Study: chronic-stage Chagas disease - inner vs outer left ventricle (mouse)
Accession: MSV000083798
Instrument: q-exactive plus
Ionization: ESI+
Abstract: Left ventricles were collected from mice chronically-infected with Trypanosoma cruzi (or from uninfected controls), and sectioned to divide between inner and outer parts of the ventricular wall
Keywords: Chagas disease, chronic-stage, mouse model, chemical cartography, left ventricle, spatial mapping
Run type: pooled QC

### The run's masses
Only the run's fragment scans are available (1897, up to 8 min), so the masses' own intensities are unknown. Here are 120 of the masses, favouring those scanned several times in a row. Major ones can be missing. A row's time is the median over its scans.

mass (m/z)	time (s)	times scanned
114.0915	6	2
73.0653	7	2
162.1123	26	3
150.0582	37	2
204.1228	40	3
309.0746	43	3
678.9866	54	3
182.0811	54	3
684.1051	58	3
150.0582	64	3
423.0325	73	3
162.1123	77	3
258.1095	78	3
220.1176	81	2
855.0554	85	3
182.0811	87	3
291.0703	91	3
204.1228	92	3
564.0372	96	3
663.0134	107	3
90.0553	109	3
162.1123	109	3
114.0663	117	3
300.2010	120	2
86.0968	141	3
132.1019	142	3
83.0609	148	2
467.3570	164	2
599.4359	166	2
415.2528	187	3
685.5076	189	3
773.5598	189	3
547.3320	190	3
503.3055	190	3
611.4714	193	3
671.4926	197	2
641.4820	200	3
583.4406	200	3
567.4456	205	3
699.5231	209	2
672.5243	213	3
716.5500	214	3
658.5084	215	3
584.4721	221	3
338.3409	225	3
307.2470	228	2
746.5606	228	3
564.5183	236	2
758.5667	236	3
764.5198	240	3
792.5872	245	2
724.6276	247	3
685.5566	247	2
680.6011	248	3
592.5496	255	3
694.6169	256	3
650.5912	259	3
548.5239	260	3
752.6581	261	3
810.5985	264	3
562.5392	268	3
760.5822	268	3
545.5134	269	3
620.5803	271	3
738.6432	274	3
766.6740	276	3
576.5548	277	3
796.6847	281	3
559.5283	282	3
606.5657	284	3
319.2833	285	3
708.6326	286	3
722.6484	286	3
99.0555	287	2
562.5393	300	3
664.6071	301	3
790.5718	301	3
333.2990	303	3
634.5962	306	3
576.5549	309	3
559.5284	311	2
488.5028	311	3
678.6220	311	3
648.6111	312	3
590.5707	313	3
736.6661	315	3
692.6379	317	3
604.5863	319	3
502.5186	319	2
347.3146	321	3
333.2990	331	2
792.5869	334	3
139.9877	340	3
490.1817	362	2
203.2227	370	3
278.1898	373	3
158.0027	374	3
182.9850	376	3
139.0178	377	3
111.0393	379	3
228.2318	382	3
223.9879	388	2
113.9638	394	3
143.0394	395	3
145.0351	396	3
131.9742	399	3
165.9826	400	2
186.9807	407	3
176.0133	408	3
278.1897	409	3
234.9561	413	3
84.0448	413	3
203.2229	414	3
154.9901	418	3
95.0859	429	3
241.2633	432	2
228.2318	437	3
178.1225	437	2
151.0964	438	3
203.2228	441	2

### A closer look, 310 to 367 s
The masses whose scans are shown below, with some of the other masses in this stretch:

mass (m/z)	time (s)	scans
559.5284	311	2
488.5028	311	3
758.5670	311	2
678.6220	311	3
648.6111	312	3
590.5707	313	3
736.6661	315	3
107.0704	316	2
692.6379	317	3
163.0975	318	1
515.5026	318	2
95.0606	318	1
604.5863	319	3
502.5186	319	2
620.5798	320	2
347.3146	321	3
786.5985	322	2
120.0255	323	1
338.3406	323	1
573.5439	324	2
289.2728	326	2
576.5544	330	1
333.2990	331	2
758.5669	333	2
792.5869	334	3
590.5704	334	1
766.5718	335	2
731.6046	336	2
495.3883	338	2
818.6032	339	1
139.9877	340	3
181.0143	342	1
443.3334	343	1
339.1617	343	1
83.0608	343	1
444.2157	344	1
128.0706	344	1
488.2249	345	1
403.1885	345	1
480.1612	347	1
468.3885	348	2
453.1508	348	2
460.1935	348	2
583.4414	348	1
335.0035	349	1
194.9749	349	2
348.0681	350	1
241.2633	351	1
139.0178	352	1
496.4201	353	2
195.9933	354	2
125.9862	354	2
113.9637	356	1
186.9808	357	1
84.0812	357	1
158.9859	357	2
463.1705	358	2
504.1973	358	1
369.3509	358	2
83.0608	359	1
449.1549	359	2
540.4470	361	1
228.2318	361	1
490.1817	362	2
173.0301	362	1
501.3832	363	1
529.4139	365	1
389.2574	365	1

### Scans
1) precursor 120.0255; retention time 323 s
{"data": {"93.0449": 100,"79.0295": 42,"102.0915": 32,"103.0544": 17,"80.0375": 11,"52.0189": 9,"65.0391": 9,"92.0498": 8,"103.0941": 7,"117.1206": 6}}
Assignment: Unknown.

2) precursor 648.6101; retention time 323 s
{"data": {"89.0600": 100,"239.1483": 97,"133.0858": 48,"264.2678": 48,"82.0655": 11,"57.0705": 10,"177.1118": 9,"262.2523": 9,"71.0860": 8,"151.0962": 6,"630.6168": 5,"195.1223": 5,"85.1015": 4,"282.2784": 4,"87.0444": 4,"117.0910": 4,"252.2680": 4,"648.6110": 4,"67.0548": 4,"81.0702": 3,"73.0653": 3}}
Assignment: By mass alone: 89.0600 C4H9O2+, 82.0655 C5H8N+, 71.0860 C5H11+, 57.0705 C4H9+. Often a marker: 89.0600 (polyethylene glycol unit); isomers are possible.

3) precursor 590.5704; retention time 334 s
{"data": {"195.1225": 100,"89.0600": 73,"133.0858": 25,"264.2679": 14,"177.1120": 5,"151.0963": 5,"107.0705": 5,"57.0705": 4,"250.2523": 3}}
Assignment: Best ion formula, uncertain: C35H76NO5+. Estimated probability 0.58.
Possible structures for C35H72O5 [M+NH4]+ (probability): CCCCCCCCCCCCCCCCCCCCCCCCCCCOCCOCCOCCOCCO (in silico) 18% | something else 82%
Peak formulas, by exact mass: m/z 107.0705 C4H11O3+ | m/z 151.0963 C6H15O4+ | m/z 195.1225 C8H19O5+ | m/z 264.2679 C18H34N+

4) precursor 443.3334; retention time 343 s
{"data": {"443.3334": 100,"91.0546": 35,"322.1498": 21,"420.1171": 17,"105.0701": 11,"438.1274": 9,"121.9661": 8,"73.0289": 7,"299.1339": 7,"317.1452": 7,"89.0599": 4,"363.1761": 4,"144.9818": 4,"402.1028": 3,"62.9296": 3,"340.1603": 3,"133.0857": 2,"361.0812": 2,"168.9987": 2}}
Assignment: The ion is C23H48NaO6+. Another ion of the same compound would help confirm this.

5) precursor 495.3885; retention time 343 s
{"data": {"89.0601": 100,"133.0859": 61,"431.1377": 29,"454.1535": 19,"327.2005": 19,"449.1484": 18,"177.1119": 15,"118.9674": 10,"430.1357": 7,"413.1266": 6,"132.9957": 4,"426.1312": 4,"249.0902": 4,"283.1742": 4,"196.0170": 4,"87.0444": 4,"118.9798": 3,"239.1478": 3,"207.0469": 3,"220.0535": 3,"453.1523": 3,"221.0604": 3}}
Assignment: Ion C26H55O8+, likely [M+H]+ of C26H54O8; structure open. Estimated probability 0.92.
Possible structures for C26H54O8 [M+H]+ (probability): Dodecylheptaglycol, CCCCCCCCCCCCOCCOCCOCCOCCOCCOCCOCCO 41% | CCCCCCCCCCCCOOCCOCCOCCOCCOCCOCCOCC 4% | something else 55%
Peak formulas, by exact mass: m/z 89.0601 C4H9O2+ | m/z 327.2005 C14H31O8+

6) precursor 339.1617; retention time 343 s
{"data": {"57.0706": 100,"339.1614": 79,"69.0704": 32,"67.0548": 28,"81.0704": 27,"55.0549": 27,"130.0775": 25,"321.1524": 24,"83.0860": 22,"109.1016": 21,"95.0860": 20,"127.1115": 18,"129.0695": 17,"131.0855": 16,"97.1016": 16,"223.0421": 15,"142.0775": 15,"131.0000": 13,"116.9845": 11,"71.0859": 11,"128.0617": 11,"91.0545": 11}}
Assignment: The ion is C18H27O4S+. Estimated probability 0.93.
Peak formulas, by exact mass: m/z 55.0549 C4H7+ | m/z 57.0706 C4H9+ | m/z 67.0548 C5H7+ | m/z 69.0704 C5H9+ | m/z 71.0859 C5H11+ | m/z 81.0704 C6H9+ | m/z 83.0860 C6H11+ | m/z 91.0545 C7H7+ | m/z 95.0860 C7H11+ | m/z 97.1016 C7H13+ | m/z 109.1016 C8H13+ | m/z 127.1115 C8H15O+ | m/z 128.0617 C10H8+• | m/z 129.0695 C10H9+ | m/z 130.0775 C10H10+• | m/z 131.0855 C10H11+ | m/z 142.0775 C11H10+• | m/z 223.0421 C11H11O3S+ | m/z 321.1524 C18H25O3S+ (loss of H2O) | m/z 339.1614 C18H27O4S+ precursor

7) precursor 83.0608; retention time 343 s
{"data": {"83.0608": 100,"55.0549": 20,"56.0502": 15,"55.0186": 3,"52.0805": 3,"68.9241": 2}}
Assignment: Ion C4H7N2+, likely [M+H]+ of C4H6N2; structure open.

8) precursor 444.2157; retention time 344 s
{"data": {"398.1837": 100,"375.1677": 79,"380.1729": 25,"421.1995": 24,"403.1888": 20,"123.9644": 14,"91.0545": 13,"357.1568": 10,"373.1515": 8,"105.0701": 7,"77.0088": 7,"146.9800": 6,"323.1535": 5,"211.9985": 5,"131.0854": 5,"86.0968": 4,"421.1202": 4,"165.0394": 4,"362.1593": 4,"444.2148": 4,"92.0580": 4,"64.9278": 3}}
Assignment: By mass alone: 105.0701 C8H9+, 91.0545 C7H7+.

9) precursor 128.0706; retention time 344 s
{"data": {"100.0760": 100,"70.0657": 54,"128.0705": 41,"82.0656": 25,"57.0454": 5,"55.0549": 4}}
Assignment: The ion is C6H10NO2+. Estimated probability 0.99.
Peak formulas, by exact mass: m/z 55.0549 C4H7+ (loss of C2H3NO2) | m/z 70.0657 C4H8N+ (loss of C2H2O2) | m/z 82.0656 C5H8N+ (loss of CH2O2) | m/z 100.0760 C5H10NO+ (loss of CO) | m/z 128.0705 C6H10NO2+ precursor

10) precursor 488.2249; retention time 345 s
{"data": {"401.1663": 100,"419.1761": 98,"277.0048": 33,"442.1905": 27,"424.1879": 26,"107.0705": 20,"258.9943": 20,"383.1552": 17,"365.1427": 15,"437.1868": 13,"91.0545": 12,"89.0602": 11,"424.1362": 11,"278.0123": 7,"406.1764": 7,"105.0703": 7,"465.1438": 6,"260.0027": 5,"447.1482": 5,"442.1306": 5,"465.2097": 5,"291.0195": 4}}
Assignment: By mass alone: 107.0705 C4H11O3+, 105.0703 C8H9+, 91.0545 C7H7+, 89.0602 C4H9O2+.

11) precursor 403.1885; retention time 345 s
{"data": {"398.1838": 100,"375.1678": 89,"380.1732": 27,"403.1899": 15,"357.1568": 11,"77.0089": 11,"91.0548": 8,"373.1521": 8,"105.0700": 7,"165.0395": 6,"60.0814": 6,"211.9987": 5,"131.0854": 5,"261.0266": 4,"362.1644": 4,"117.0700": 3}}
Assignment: By mass alone: 105.0700 C8H9+, 91.0548 C7H7+, 60.0814 C3H10N+.

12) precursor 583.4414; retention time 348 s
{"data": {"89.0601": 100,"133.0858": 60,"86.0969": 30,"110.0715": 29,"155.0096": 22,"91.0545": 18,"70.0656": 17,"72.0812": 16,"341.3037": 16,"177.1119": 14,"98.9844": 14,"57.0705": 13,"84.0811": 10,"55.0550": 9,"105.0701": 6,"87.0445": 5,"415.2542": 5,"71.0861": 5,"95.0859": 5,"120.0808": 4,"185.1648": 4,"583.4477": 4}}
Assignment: By mass alone: 110.0715 C5H8N3+, 105.0701 C8H9+, 91.0545 C7H7+, 89.0601 C4H9O2+, 87.0445 C4H7O2+, 86.0969 C5H12N+, 84.0811 C5H10N+, 72.0812 C4H10N+, 70.0656 C4H8N+, 57.0705 C4H9+, 55.0550 C4H7+. Often a marker: 110.0715 (histidine immonium), 91.0545 (benzyl or tropylium), 89.0601 (polyethylene glycol unit); isomers are possible.

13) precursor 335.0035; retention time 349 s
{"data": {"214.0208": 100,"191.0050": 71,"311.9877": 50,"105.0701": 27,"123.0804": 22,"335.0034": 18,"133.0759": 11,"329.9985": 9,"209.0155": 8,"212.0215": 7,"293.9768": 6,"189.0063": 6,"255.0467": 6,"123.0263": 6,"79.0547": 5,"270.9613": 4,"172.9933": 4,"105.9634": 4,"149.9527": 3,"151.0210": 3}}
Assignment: Probably not a sample metabolite as such: calcium adduct ion, CaC15H9N3O2S+. Estimated probability 0.50.

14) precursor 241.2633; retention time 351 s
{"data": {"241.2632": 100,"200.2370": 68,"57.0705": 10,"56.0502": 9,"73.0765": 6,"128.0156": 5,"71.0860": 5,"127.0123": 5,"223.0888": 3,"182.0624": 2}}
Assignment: The ion is C15H33N2+. Estimated probability 0.97.
Peak formulas, by exact mass: m/z 56.0502 C3H6N+ | m/z 57.0705 C4H9+ | m/z 71.0860 C5H11+ | m/z 73.0765 C3H9N2+ | m/z 200.2370 C13H30N+ (loss of C2H3N) | m/z 241.2632 C15H33N2+ precursor

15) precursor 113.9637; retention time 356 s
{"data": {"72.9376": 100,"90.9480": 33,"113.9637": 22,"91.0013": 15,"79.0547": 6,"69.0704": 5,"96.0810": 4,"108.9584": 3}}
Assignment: Probably not a sample metabolite as such: iron adduct ion, FeC2H4NO+. Estimated probability 0.97.

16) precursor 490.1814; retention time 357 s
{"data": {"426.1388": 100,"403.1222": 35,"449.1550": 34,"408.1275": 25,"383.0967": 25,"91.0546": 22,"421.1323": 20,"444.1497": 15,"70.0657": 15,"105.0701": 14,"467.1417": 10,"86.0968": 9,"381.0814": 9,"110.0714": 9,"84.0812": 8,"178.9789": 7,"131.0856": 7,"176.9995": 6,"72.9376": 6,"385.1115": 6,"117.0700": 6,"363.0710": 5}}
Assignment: Reads as metal adduct ion. Estimated probability 0.61.

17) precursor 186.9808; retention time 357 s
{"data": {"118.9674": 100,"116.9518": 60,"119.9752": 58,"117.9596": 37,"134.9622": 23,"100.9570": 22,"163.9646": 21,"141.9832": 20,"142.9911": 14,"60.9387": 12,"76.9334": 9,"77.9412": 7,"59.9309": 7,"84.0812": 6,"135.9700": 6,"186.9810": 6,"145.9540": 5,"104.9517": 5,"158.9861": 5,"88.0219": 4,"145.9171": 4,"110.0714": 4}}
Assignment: Reads as inorganic or metal-containing ion. Estimated probability 0.80.

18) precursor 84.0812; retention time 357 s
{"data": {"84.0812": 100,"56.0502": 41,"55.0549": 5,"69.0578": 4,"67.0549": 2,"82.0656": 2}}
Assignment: The ion is C5H10N+. Estimated probability 1.00.
Possible structures (probability): Prolinol, OCC1CCCN1 as [M+H-H2O]+ 14% | piperidin-3-ol, OC1CCCNC1 as [M+H-H2O]+ 10% | Tetrahydropyridine, C1=CNCCC1 as [M+H]+ 5% | something else 71%
Peak formulas, by exact mass: m/z 55.0549 C4H7+ (loss of CH3N) | m/z 56.0502 C3H6N+ (loss of C2H4) | m/z 67.0549 C5H7+ (loss of NH3) | m/z 84.0812 C5H10N+ precursor

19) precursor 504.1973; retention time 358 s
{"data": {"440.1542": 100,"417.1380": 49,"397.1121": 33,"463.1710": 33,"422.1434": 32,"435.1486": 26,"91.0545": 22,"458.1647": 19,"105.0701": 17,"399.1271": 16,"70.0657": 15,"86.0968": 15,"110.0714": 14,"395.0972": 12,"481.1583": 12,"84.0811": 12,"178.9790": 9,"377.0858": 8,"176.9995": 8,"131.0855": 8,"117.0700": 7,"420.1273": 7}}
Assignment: By mass alone: 131.0855 C10H11+, 117.0700 C9H9+, 110.0714 C5H8N3+, 105.0701 C8H9+, 91.0545 C7H7+, 86.0968 C5H12N+, 84.0811 C5H10N+, 70.0657 C4H8N+. Often a marker: 91.0545 (benzyl or tropylium), 70.0657 (proline immonium); isomers are possible.

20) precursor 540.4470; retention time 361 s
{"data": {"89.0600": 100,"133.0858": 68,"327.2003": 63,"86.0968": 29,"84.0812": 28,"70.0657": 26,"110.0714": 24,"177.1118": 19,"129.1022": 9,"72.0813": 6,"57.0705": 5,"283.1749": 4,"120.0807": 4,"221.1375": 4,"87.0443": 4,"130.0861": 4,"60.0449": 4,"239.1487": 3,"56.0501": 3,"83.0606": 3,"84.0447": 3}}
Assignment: The ion is C28H62NO8+. Estimated probability 0.98. Likely class: Organooxygen compounds.
Peak formulas, by exact mass: m/z 57.0705 C4H9+ | m/z 87.0443 C4H7O2+ | m/z 283.1749 C12H27O7+ | m/z 327.2003 C14H31O8+

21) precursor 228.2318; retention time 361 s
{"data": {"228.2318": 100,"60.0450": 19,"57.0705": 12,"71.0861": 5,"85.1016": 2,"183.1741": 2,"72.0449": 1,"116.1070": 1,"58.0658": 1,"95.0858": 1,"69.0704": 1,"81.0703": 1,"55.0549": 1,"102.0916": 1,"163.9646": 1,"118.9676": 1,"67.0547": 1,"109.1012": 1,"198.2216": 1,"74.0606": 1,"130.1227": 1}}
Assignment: The ion is C14H30NO+. Estimated probability 0.99.
Peak formulas, by exact mass: m/z 55.0549 C4H7+ | m/z 57.0705 C4H9+ | m/z 58.0658 C3H8N+ | m/z 60.0450 C2H6NO+ | m/z 69.0704 C5H9+ | m/z 71.0861 C5H11+ | m/z 72.0449 C3H6NO+ | m/z 81.0703 C6H9+ | m/z 85.1016 C6H13+ | m/z 95.0858 C7H11+ | m/z 102.0916 C5H12NO+ | m/z 116.1070 C6H14NO+ | m/z 183.1741 C12H23O+ (loss of C2H7N) | m/z 228.2318 C14H30NO+ precursor

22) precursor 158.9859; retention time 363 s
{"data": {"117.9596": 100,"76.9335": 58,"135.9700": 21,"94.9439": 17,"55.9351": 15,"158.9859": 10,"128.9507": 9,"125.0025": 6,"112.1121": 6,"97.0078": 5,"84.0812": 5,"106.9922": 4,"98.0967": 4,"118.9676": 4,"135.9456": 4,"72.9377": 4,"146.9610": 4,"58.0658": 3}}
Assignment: Probably not a sample metabolite as such: chromium adduct ion, CrC3H6N3Na+. Estimated probability 0.72.

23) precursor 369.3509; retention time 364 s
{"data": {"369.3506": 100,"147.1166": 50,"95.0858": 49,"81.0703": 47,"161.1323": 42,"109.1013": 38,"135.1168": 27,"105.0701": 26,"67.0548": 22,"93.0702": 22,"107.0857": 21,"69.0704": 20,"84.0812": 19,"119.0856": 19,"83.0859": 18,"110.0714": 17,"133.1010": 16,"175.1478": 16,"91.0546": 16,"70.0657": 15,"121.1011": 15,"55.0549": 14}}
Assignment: By mass alone: 161.1323 C12H17+, 147.1166 C11H15+, 135.1168 C10H15+, 121.1011 C9H13+, 119.0856 C9H11+, 110.0714 C5H8N3+, 109.1013 C8H13+, 107.0857 C8H11+, 105.0701 C8H9+, 95.0858 C7H11+, 93.0702 C7H9+, 91.0546 C7H7+, 84.0812 C5H10N+, 83.0859 C6H11+, 81.0703 C6H9+, 70.0657 C4H8N+, 69.0704 C5H9+, 67.0548 C5H7+, 55.0549 C4H7+. Often a marker: 110.0714 (histidine immonium), 91.0546 (benzyl or tropylium), 84.0812 (lysine or pipecolate immonium); isomers are possible.

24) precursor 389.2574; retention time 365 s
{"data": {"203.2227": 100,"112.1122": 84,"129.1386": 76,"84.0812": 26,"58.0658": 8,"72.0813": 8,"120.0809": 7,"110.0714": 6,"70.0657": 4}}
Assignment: Tentative formulas, best first: C18H37N4O3S+, score 0.11. By mass alone: 129.1386 C7H17N2+, 120.0809 C8H10N+, 112.1122 C7H14N+, 110.0714 C5H8N3+, 84.0812 C5H10N+, 72.0813 C4H10N+, 58.0658 C3H8N+. Often a marker: 84.0812 (lysine or pipecolate immonium); isomers are possible.

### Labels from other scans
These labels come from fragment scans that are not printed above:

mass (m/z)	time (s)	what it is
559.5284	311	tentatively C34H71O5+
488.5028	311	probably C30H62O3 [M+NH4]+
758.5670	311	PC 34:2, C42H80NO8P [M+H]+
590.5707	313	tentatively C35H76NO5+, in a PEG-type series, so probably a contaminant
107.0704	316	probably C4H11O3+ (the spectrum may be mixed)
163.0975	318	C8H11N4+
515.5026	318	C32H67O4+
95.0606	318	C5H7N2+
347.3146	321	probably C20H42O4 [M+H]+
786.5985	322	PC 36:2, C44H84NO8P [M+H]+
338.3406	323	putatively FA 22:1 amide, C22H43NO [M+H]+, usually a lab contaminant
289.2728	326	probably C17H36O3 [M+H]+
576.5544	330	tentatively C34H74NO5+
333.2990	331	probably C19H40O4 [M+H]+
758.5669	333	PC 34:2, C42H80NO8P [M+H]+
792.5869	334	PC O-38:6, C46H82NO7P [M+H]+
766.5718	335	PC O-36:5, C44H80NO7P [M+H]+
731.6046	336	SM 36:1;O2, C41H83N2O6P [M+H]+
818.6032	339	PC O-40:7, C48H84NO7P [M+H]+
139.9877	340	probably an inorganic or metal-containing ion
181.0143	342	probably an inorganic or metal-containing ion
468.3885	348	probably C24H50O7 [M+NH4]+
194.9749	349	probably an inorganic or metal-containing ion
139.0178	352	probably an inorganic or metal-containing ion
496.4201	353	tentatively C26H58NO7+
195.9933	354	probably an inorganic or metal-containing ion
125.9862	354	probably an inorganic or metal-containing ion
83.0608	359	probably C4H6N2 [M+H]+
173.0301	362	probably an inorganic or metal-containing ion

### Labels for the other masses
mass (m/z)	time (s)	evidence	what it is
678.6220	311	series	likely an ethoxylated polymer, in a series 44.026 Da apart in neutral mass
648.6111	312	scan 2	not assigned
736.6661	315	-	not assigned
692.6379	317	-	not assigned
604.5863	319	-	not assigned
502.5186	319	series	likely an ethoxylated polymer, in a series 44.026 Da apart in neutral mass
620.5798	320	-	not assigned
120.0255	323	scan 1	not assigned
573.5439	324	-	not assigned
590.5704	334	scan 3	tentatively C35H76NO5+, in a PEG-type series, so probably a contaminant
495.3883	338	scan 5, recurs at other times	probably C26H54O8 [M+H]+ (perhaps background, or a peak's tail)
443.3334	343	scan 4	probably C23H48NaO6+
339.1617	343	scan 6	C18H27O4S+
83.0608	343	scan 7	probably C4H6N2 [M+H]+
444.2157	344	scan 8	not assigned
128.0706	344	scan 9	C6H10NO2+
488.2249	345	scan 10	not assigned
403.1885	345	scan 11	not assigned
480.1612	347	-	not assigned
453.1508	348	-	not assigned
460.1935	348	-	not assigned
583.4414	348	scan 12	not assigned
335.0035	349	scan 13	probably a calcium adduct ion
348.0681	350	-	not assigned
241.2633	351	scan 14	C15H33N2+
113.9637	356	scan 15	probably an iron adduct ion
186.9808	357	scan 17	probably an inorganic or metal-containing ion
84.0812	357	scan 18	C5H10N+
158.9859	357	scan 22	probably a chromium adduct ion
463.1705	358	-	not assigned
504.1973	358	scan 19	not assigned
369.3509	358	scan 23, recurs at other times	not assigned (perhaps background, or a peak's tail)
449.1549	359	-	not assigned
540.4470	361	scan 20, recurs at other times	C28H62NO8+ (perhaps background, or a peak's tail)
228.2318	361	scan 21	C14H30NO+
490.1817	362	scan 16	probably a metal adduct ion
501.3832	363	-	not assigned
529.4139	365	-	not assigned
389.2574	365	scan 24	not assigned